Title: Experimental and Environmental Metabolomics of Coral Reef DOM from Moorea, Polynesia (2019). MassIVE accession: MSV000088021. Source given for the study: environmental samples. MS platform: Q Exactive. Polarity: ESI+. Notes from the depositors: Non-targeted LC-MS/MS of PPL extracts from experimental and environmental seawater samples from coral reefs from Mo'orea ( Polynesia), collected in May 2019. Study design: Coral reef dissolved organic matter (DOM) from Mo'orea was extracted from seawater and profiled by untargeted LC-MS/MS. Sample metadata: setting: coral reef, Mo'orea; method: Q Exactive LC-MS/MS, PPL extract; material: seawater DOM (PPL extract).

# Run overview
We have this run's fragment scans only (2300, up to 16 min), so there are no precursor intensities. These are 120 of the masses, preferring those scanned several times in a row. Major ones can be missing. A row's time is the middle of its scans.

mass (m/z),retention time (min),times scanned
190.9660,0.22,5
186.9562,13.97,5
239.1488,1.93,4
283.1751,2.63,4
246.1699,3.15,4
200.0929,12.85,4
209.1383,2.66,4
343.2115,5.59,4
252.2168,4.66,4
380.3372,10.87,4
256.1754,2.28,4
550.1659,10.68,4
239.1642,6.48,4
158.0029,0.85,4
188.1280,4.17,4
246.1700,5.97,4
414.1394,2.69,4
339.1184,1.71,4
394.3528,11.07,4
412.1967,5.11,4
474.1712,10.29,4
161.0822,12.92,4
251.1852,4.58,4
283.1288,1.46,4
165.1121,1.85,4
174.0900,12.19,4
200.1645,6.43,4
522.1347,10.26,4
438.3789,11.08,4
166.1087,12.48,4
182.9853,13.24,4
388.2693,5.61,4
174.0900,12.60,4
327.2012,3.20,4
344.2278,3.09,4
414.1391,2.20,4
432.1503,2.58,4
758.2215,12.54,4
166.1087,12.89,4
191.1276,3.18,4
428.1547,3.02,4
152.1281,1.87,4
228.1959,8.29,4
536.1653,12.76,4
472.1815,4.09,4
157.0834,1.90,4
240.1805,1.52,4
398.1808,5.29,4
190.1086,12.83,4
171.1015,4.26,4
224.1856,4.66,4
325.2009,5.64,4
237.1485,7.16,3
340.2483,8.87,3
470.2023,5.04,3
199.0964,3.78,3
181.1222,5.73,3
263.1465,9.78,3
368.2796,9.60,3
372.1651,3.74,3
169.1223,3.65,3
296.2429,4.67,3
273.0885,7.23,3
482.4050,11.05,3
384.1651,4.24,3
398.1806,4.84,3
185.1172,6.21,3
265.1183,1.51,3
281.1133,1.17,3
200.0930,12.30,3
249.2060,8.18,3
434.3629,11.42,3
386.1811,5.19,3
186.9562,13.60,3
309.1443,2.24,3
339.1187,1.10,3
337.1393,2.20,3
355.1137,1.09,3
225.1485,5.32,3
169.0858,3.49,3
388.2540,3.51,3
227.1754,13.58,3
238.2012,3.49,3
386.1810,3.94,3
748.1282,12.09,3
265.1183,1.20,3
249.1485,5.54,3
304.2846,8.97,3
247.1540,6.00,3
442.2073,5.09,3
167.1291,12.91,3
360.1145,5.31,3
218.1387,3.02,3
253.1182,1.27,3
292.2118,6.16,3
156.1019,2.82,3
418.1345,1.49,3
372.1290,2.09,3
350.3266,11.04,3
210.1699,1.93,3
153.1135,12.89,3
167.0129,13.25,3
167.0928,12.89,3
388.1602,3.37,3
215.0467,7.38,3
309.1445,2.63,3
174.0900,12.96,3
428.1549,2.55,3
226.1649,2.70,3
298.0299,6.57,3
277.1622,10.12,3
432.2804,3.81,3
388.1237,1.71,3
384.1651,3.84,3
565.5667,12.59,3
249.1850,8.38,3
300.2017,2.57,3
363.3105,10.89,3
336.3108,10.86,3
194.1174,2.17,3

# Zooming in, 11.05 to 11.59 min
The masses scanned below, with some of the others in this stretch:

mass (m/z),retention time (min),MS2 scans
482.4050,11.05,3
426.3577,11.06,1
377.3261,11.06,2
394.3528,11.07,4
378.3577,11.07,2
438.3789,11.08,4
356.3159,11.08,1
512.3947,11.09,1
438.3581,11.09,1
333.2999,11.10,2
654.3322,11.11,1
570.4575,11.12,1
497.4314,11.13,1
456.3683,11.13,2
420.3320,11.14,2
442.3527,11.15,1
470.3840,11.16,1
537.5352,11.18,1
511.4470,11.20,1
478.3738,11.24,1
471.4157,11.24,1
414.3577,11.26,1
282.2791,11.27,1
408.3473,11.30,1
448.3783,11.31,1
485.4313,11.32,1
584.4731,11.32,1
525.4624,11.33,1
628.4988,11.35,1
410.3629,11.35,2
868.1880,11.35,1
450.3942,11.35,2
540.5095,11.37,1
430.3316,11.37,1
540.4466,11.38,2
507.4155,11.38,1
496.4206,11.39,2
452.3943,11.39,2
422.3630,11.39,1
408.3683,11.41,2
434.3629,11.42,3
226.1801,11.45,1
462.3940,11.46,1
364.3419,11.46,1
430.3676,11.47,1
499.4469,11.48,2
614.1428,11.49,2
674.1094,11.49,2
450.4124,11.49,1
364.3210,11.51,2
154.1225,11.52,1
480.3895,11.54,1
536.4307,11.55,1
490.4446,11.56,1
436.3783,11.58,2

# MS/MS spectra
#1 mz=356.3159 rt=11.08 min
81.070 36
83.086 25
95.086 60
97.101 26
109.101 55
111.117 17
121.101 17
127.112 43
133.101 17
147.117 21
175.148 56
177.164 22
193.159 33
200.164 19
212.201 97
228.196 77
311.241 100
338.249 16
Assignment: Composition C21H42NO3+; not identified further. (p = 0.94).
Peak assignments:
- m/z 81.070 C6H9+
- m/z 83.086 C6H11+
- m/z 95.086 C7H11+
- m/z 97.101 C7H13+
- m/z 109.101 C8H13+
- m/z 111.117 C8H15+
- m/z 121.101 C9H13+
- m/z 127.112 C8H15O+
- m/z 133.101 C10H13+
- m/z 147.117 C11H15+
- m/z 175.148 C13H19+
- m/z 177.164 C13H21+
- m/z 193.159 C13H21O+
- m/z 200.164 C11H22NO2+
- m/z 212.201 C13H26NO+
- m/z 228.196 C13H26NO2+

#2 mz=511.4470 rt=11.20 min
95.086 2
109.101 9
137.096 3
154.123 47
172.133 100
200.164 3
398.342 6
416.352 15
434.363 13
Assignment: Composition C30H59N2O4+; not identified further. (p = 0.91).
Peak assignments:
- m/z 109.101 C8H13+
- m/z 154.123 C9H16NO+
- m/z 172.133 C9H18NO2+
- m/z 398.342 C27H44NO+
- m/z 416.352 C27H46NO2+
- m/z 434.363 C27H48NO3+

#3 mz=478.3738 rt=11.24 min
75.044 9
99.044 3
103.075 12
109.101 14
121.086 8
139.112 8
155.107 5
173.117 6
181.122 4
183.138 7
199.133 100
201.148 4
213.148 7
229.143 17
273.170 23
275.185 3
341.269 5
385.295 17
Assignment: C25H52NO7+; most likely C25H48O7 as [M+NH4]+. No structure assigned. (p = 0.93).
Peak assignments:
- m/z 75.044 C3H7O2+
- m/z 103.075 C5H11O2+
- m/z 109.101 C8H13+
- m/z 121.086 C5H13O3+
- m/z 139.112 C9H15O+
- m/z 155.107 C9H15O2+
- m/z 173.117 C9H17O3+
- m/z 181.122 C11H17O2+
- m/z 183.138 C11H19O2+
- m/z 199.133 C11H19O3+
- m/z 201.148 C11H21O3+
- m/z 213.148 C12H21O3+
- m/z 229.143 C12H21O4+
- m/z 385.295 C22H41O5+

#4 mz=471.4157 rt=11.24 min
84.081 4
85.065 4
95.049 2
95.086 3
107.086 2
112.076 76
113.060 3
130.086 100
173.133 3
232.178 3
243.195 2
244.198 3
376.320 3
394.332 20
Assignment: Candidate ion formulas, none certain: C27H55N2O4+ 0.62. Assuming C27H55N2O4+: peaks explained: 394.332 C24H44NO3+, 130.086 C6H12NO2+, 112.076 C6H10NO+, 84.081 C5H10N+. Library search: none.

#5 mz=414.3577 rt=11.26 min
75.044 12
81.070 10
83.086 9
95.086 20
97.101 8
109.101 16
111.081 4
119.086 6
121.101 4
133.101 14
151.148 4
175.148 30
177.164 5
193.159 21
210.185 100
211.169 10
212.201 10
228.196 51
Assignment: Tentative composition C24H48NO4+. (p = 0.85).
Peak assignments:
- m/z 75.044 C3H7O2+
- m/z 81.070 C6H9+
- m/z 83.086 C6H11+
- m/z 95.086 C7H11+
- m/z 97.101 C7H13+
- m/z 109.101 C8H13+
- m/z 111.081 C7H11O+
- m/z 119.086 C9H11+
- m/z 121.101 C9H13+
- m/z 133.101 C10H13+
- m/z 151.148 C11H19+
- m/z 175.148 C13H19+
- m/z 177.164 C13H21+
- m/z 193.159 C13H21O+
- m/z 210.185 C13H24NO+
- m/z 211.169 C13H23O2+
- m/z 212.201 C13H26NO+
- m/z 228.196 C13H26NO2+

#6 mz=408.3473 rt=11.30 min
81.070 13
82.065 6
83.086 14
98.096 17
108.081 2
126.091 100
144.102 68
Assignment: C25H46NO3+; most likely C25H45NO3 as [M+H]+. No structure assigned. (p = 0.80).
Peak assignments:
- m/z 81.070 C6H9+
- m/z 82.065 C5H8N+
- m/z 83.086 C6H11+
- m/z 98.096 C6H12N+
- m/z 126.091 C7H12NO+
- m/z 144.102 C7H14NO2+

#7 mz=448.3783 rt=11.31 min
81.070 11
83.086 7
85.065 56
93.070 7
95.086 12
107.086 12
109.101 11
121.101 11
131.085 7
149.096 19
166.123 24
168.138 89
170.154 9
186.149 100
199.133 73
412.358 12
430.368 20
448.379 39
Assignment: Tentative composition C28H50NO3+. (p = 0.75).
Peak assignments:
- m/z 81.070 C6H9+
- m/z 83.086 C6H11+
- m/z 85.065 C5H9O+
- m/z 93.070 C7H9+
- m/z 95.086 C7H11+
- m/z 107.086 C8H11+
- m/z 109.101 C8H13+
- m/z 121.101 C9H13+
- m/z 131.085 C10H11+
- m/z 149.096 C10H13O+
- m/z 166.123 C10H16NO+
- m/z 168.138 C10H18NO+
- m/z 170.154 C10H20NO+
- m/z 186.149 C10H20NO2+
- m/z 199.133 C11H19O3+
- m/z 412.358 C28H46NO+
- m/z 430.368 C28H48NO2+
- m/z 448.379 precursor

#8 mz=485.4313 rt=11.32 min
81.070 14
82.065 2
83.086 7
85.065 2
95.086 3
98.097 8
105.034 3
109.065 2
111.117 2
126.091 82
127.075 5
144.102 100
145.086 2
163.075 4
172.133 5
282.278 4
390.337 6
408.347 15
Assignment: Tentative composition C28H57N2O4+. (p = 0.55).
Peak assignments:
- m/z 81.070 C6H9+
- m/z 83.086 C6H11+
- m/z 98.097 C6H12N+
- m/z 126.091 C7H12NO+
- m/z 127.075 C7H11O2+
- m/z 144.102 C7H14NO2+
- m/z 172.133 C9H18NO2+
- m/z 390.337 C25H44NO2+
- m/z 408.347 C25H46NO3+

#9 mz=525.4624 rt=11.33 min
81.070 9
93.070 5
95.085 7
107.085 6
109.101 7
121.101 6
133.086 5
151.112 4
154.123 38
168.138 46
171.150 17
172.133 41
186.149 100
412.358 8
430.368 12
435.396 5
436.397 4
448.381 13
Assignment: Composition C31H61N2O4+; not identified further. (p = 0.94).
Peak assignments:
- m/z 81.070 C6H9+
- m/z 93.070 C7H9+
- m/z 95.085 C7H11+
- m/z 107.085 C8H11+
- m/z 109.101 C8H13+
- m/z 121.101 C9H13+
- m/z 151.112 C10H15O+
- m/z 154.123 C9H16NO+
- m/z 168.138 C10H18NO+
- m/z 171.150 C9H19N2O+
- m/z 172.133 C9H18NO2+
- m/z 186.149 C10H20NO2+
- m/z 412.358 C28H46NO+
- m/z 430.368 C28H48NO2+
- m/z 435.396 C27H51N2O2+

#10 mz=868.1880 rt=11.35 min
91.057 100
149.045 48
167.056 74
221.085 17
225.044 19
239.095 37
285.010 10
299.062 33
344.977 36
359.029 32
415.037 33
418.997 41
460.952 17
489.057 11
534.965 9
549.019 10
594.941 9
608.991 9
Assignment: Reads as siloxane background ion. (p = 0.95)

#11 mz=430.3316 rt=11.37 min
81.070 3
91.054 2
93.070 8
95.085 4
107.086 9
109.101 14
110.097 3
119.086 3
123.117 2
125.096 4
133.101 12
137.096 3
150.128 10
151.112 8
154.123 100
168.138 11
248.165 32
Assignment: Composition C27H44NO3+; not identified further. (p = 0.99).
Peak assignments:
- m/z 93.070 C7H9+
- m/z 107.086 C8H11+
- m/z 109.101 C8H13+
- m/z 125.096 C8H13O+
- m/z 133.101 C10H13+
- m/z 150.128 C10H16N+
- m/z 151.112 C10H15O+
- m/z 154.123 C9H16NO+
- m/z 168.138 C10H18NO+
- m/z 248.165 C15H22NO2+

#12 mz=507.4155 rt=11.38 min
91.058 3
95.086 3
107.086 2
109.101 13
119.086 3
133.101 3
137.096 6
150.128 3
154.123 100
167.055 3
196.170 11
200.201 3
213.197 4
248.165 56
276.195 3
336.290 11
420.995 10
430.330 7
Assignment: Tentative composition C30H55N2O4+. (p = 0.78).
Peak assignments:
- m/z 109.101 C8H13+
- m/z 137.096 C9H13O+
- m/z 154.123 C9H16NO+
- m/z 196.170 C12H22NO+
- m/z 248.165 C15H22NO2+
- m/z 336.290 C21H38NO2+
- m/z 430.330 C27H44NO3+

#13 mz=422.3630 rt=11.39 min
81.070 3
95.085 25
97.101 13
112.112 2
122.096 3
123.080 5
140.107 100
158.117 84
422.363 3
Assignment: C26H48NO3+; most likely C26H47NO3 as [M+H]+. No structure assigned. (p = 0.81).
Peak assignments:
- m/z 95.085 C7H11+
- m/z 97.101 C7H13+
- m/z 123.080 C8H11O+
- m/z 140.107 C8H14NO+
- m/z 158.117 C8H16NO2+
- m/z 422.363 precursor

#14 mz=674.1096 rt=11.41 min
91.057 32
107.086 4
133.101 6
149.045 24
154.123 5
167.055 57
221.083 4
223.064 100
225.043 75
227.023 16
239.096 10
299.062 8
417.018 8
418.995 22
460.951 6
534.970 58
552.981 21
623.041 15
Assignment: By mass alone: 154.123 C9H16NO+, 133.101 C10H13+. No confident formula. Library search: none.

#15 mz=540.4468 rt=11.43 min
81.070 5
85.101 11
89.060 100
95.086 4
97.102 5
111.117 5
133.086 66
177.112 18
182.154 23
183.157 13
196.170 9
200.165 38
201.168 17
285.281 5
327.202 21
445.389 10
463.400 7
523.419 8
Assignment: Composition C28H62NO8+; not identified further. (p = 0.98). Likely class: Organooxygen compounds.
Peak assignments:
- m/z 81.070 C6H9+
- m/z 85.101 C6H13+
- m/z 95.086 C7H11+
- m/z 97.102 C7H13+
- m/z 111.117 C8H15+
- m/z 182.154 C11H20NO+
- m/z 196.170 C12H22NO+
- m/z 200.165 C11H22NO2+
- m/z 327.202 C14H31O8+
- m/z 445.389 C26H53O5+
- m/z 463.400 C26H55O6+

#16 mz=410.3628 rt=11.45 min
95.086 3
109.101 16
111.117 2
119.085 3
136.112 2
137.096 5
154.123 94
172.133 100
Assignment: C25H48NO3+; most likely C25H47NO3 as [M+H]+. No structure assigned. (p = 0.95).
Peak assignments:
- m/z 109.101 C8H13+
- m/z 137.096 C9H13O+
- m/z 154.123 C9H16NO+
- m/z 172.133 C9H18NO2+
Structure candidates for C25H47NO3 [M+H]+, most likely first:
- CCCCCCCCCCCCCCCC(=O)NCC1(CC(=O)O)CCCCC1 (in silico), p=0.15
- 2-(hexadecanoylamino)-6-methyl-5-methylideneheptanoic acid, C=C(CCC(NC(=O)CCCCCCCCCCCCCCC)C(=O)O)C(C)C, p=0.05
- none of these, p=0.80

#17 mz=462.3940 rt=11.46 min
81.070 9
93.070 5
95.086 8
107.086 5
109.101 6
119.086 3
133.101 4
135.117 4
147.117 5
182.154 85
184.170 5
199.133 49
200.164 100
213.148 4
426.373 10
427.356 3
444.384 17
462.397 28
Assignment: Composition C29H52NO3+; not identified further. (p = 0.95).
Peak assignments:
- m/z 81.070 C6H9+
- m/z 93.070 C7H9+
- m/z 95.086 C7H11+
- m/z 107.086 C8H11+
- m/z 109.101 C8H13+
- m/z 133.101 C10H13+
- m/z 135.117 C10H15+
- m/z 147.117 C11H15+
- m/z 182.154 C11H20NO+
- m/z 184.170 C11H22NO+
- m/z 199.133 C11H19O3+
- m/z 200.164 C11H22NO2+
- m/z 426.373 C29H48NO+
- m/z 444.384 C29H50NO2+
- m/z 462.397 precursor

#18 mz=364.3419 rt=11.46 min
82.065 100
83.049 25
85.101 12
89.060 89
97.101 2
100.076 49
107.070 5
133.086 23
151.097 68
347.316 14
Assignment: Composition C20H46NO4+; not identified further. (p = 0.98). Likely class: Organooxygen compounds.
Peak assignments:
- m/z 83.049 C5H7O+
- m/z 85.101 C6H13+
- m/z 107.070 C4H11O3+
- m/z 151.097 C6H15O4+
- m/z 347.316 C20H43O4+

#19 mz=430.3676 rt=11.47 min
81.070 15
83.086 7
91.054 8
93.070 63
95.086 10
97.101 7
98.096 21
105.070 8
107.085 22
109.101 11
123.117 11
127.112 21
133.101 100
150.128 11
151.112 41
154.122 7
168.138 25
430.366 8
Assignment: Composition C28H48NO2+; not identified further. (p = 1.00).
Peak assignments:
- m/z 81.070 C6H9+
- m/z 83.086 C6H11+
- m/z 91.054 C7H7+
- m/z 93.070 C7H9+
- m/z 95.086 C7H11+
- m/z 97.101 C7H13+
- m/z 98.096 C6H12N+
- m/z 105.070 C8H9+
- m/z 107.085 C8H11+
- m/z 109.101 C8H13+
- m/z 123.117 C9H15+
- m/z 127.112 C8H15O+
- m/z 133.101 C10H13+
- m/z 150.128 C10H16N+
- m/z 151.112 C10H15O+
- m/z 154.122 C9H16NO+
- m/z 168.138 C10H18NO+
- m/z 430.366 precursor

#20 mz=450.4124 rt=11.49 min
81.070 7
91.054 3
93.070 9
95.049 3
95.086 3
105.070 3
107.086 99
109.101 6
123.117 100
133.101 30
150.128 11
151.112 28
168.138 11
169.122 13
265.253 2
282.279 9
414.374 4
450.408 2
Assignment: By mass alone: 169.122 C10H17O2+, 168.138 C10H18NO+, 151.112 C10H15O+, 150.128 C10H16N+, 133.101 C10H13+, 123.117 C9H15+, 109.101 C8H13+, 107.086 C8H11+, 93.070 C7H9+, 81.070 C6H9+. No confident formula. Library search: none.

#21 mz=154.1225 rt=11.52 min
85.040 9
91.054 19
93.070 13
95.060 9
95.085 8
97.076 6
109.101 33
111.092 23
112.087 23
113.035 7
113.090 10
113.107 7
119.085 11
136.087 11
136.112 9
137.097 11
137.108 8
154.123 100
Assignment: Composition C9H16NO+; not identified further. (p = 0.91).
Peak assignments:
- m/z 91.054 C7H7+
- m/z 93.070 C7H9+
- m/z 95.085 C7H11+
- m/z 109.101 C8H13+
- m/z 119.085 C9H11+
- m/z 136.112 C9H14N+
- m/z 137.097 C9H13O+
- m/z 154.123 precursor

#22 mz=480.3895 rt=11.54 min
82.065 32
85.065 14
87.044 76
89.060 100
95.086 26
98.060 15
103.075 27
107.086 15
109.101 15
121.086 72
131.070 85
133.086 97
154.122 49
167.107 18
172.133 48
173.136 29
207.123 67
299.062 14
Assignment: Composition C25H54NO7+; not identified further. (p = 0.96).
Peak assignments:
- m/z 85.065 C5H9O+
- m/z 87.044 C4H7O2+
- m/z 95.086 C7H11+
- m/z 103.075 C5H11O2+
- m/z 107.086 C8H11+
- m/z 109.101 C8H13+
- m/z 121.086 C5H13O3+
- m/z 131.070 C6H11O3+
- m/z 154.122 C9H16NO+
- m/z 167.107 C10H15O2+
- m/z 172.133 C9H18NO2+
- m/z 207.123 C9H19O5+

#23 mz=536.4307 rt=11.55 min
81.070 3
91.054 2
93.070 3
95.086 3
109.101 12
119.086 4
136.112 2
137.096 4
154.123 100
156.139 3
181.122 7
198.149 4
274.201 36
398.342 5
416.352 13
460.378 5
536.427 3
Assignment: Composition C32H58NO5+; not identified further. (p = 0.99).
Peak assignments:
- m/z 109.101 C8H13+
- m/z 119.086 C9H11+
- m/z 137.096 C9H13O+
- m/z 154.123 C9H16NO+
- m/z 181.122 C11H17O2+
- m/z 274.201 C14H28NO4+
- m/z 416.352 C27H46NO2+
- m/z 460.378 C29H50NO3+
- m/z 536.427 precursor

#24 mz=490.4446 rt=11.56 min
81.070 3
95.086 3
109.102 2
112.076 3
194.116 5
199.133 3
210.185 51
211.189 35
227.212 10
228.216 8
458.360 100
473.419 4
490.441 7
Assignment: Tentative composition C31H57N2O2+. What was isolated is the M+1 isotope of that ion.

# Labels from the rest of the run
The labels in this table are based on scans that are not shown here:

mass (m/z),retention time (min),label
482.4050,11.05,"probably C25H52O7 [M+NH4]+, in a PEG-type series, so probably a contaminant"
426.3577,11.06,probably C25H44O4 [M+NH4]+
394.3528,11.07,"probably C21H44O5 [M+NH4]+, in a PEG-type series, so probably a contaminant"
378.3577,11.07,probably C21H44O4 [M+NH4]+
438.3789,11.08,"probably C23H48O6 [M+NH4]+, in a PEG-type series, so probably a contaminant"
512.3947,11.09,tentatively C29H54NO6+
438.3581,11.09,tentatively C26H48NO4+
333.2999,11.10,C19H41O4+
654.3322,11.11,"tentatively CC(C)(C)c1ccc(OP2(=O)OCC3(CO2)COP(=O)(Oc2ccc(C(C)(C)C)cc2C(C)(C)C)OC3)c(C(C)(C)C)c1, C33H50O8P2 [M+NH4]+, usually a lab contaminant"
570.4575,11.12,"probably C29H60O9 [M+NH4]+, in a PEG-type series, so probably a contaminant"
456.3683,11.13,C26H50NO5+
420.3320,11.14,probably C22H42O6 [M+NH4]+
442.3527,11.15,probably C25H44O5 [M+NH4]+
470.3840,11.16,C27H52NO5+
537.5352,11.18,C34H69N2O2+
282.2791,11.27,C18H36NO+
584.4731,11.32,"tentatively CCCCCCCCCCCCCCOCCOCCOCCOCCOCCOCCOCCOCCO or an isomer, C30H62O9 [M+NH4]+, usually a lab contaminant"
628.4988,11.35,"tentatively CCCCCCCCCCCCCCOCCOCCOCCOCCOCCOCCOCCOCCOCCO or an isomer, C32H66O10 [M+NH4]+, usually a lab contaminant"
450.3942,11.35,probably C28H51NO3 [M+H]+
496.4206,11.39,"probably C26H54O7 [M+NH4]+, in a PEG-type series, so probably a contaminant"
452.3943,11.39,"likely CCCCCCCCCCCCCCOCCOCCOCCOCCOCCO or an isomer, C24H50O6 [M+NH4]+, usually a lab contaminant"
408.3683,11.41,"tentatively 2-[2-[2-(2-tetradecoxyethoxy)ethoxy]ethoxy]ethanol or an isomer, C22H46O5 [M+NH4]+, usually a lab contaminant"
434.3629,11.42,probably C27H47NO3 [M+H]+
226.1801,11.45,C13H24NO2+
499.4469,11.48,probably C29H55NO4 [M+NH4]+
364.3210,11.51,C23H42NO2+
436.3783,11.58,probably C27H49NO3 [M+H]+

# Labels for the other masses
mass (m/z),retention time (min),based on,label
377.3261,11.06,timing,"probably [M+H]+ of the molecule that gives 394.3528 (C21H44O5), in a PEG-type series, so probably a contaminant"
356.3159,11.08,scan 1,C21H42NO3+
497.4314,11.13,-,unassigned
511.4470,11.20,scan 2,C30H59N2O4+
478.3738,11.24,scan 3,probably C25H48O7 [M+NH4]+
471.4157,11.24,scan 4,unassigned
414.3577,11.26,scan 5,tentatively C24H48NO4+
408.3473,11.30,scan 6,probably C25H45NO3 [M+H]+
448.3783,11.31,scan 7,tentatively C28H50NO3+
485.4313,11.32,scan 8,tentatively C28H57N2O4+
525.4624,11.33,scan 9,C31H61N2O4+
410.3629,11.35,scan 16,probably C25H47NO3 [M+H]+
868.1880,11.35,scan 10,probably a siloxane background ion
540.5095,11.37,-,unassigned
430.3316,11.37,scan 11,C27H44NO3+
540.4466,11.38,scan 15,"C28H62NO8+, in a PEG-type series, so probably a contaminant"
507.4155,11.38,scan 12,tentatively C30H55N2O4+
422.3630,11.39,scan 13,probably C26H47NO3 [M+H]+
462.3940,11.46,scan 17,C29H52NO3+
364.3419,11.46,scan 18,"C20H46NO4+, in a PEG-type series, so probably a contaminant"
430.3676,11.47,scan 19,C28H48NO2+
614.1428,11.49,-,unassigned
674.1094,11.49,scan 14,unassigned
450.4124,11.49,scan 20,unassigned
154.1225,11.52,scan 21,C9H16NO+
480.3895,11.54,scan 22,C25H54NO7+
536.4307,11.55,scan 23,C32H58NO5+
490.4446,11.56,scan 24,perhaps an isotope peak of C31H57N2O2+

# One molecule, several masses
- At 11.07 min, 2 masses probably come from one molecule, C21H44O5, in a PEG-type series, so probably a contaminant: 394.3528 [M+NH4]+ and 377.3261 [M+H]+.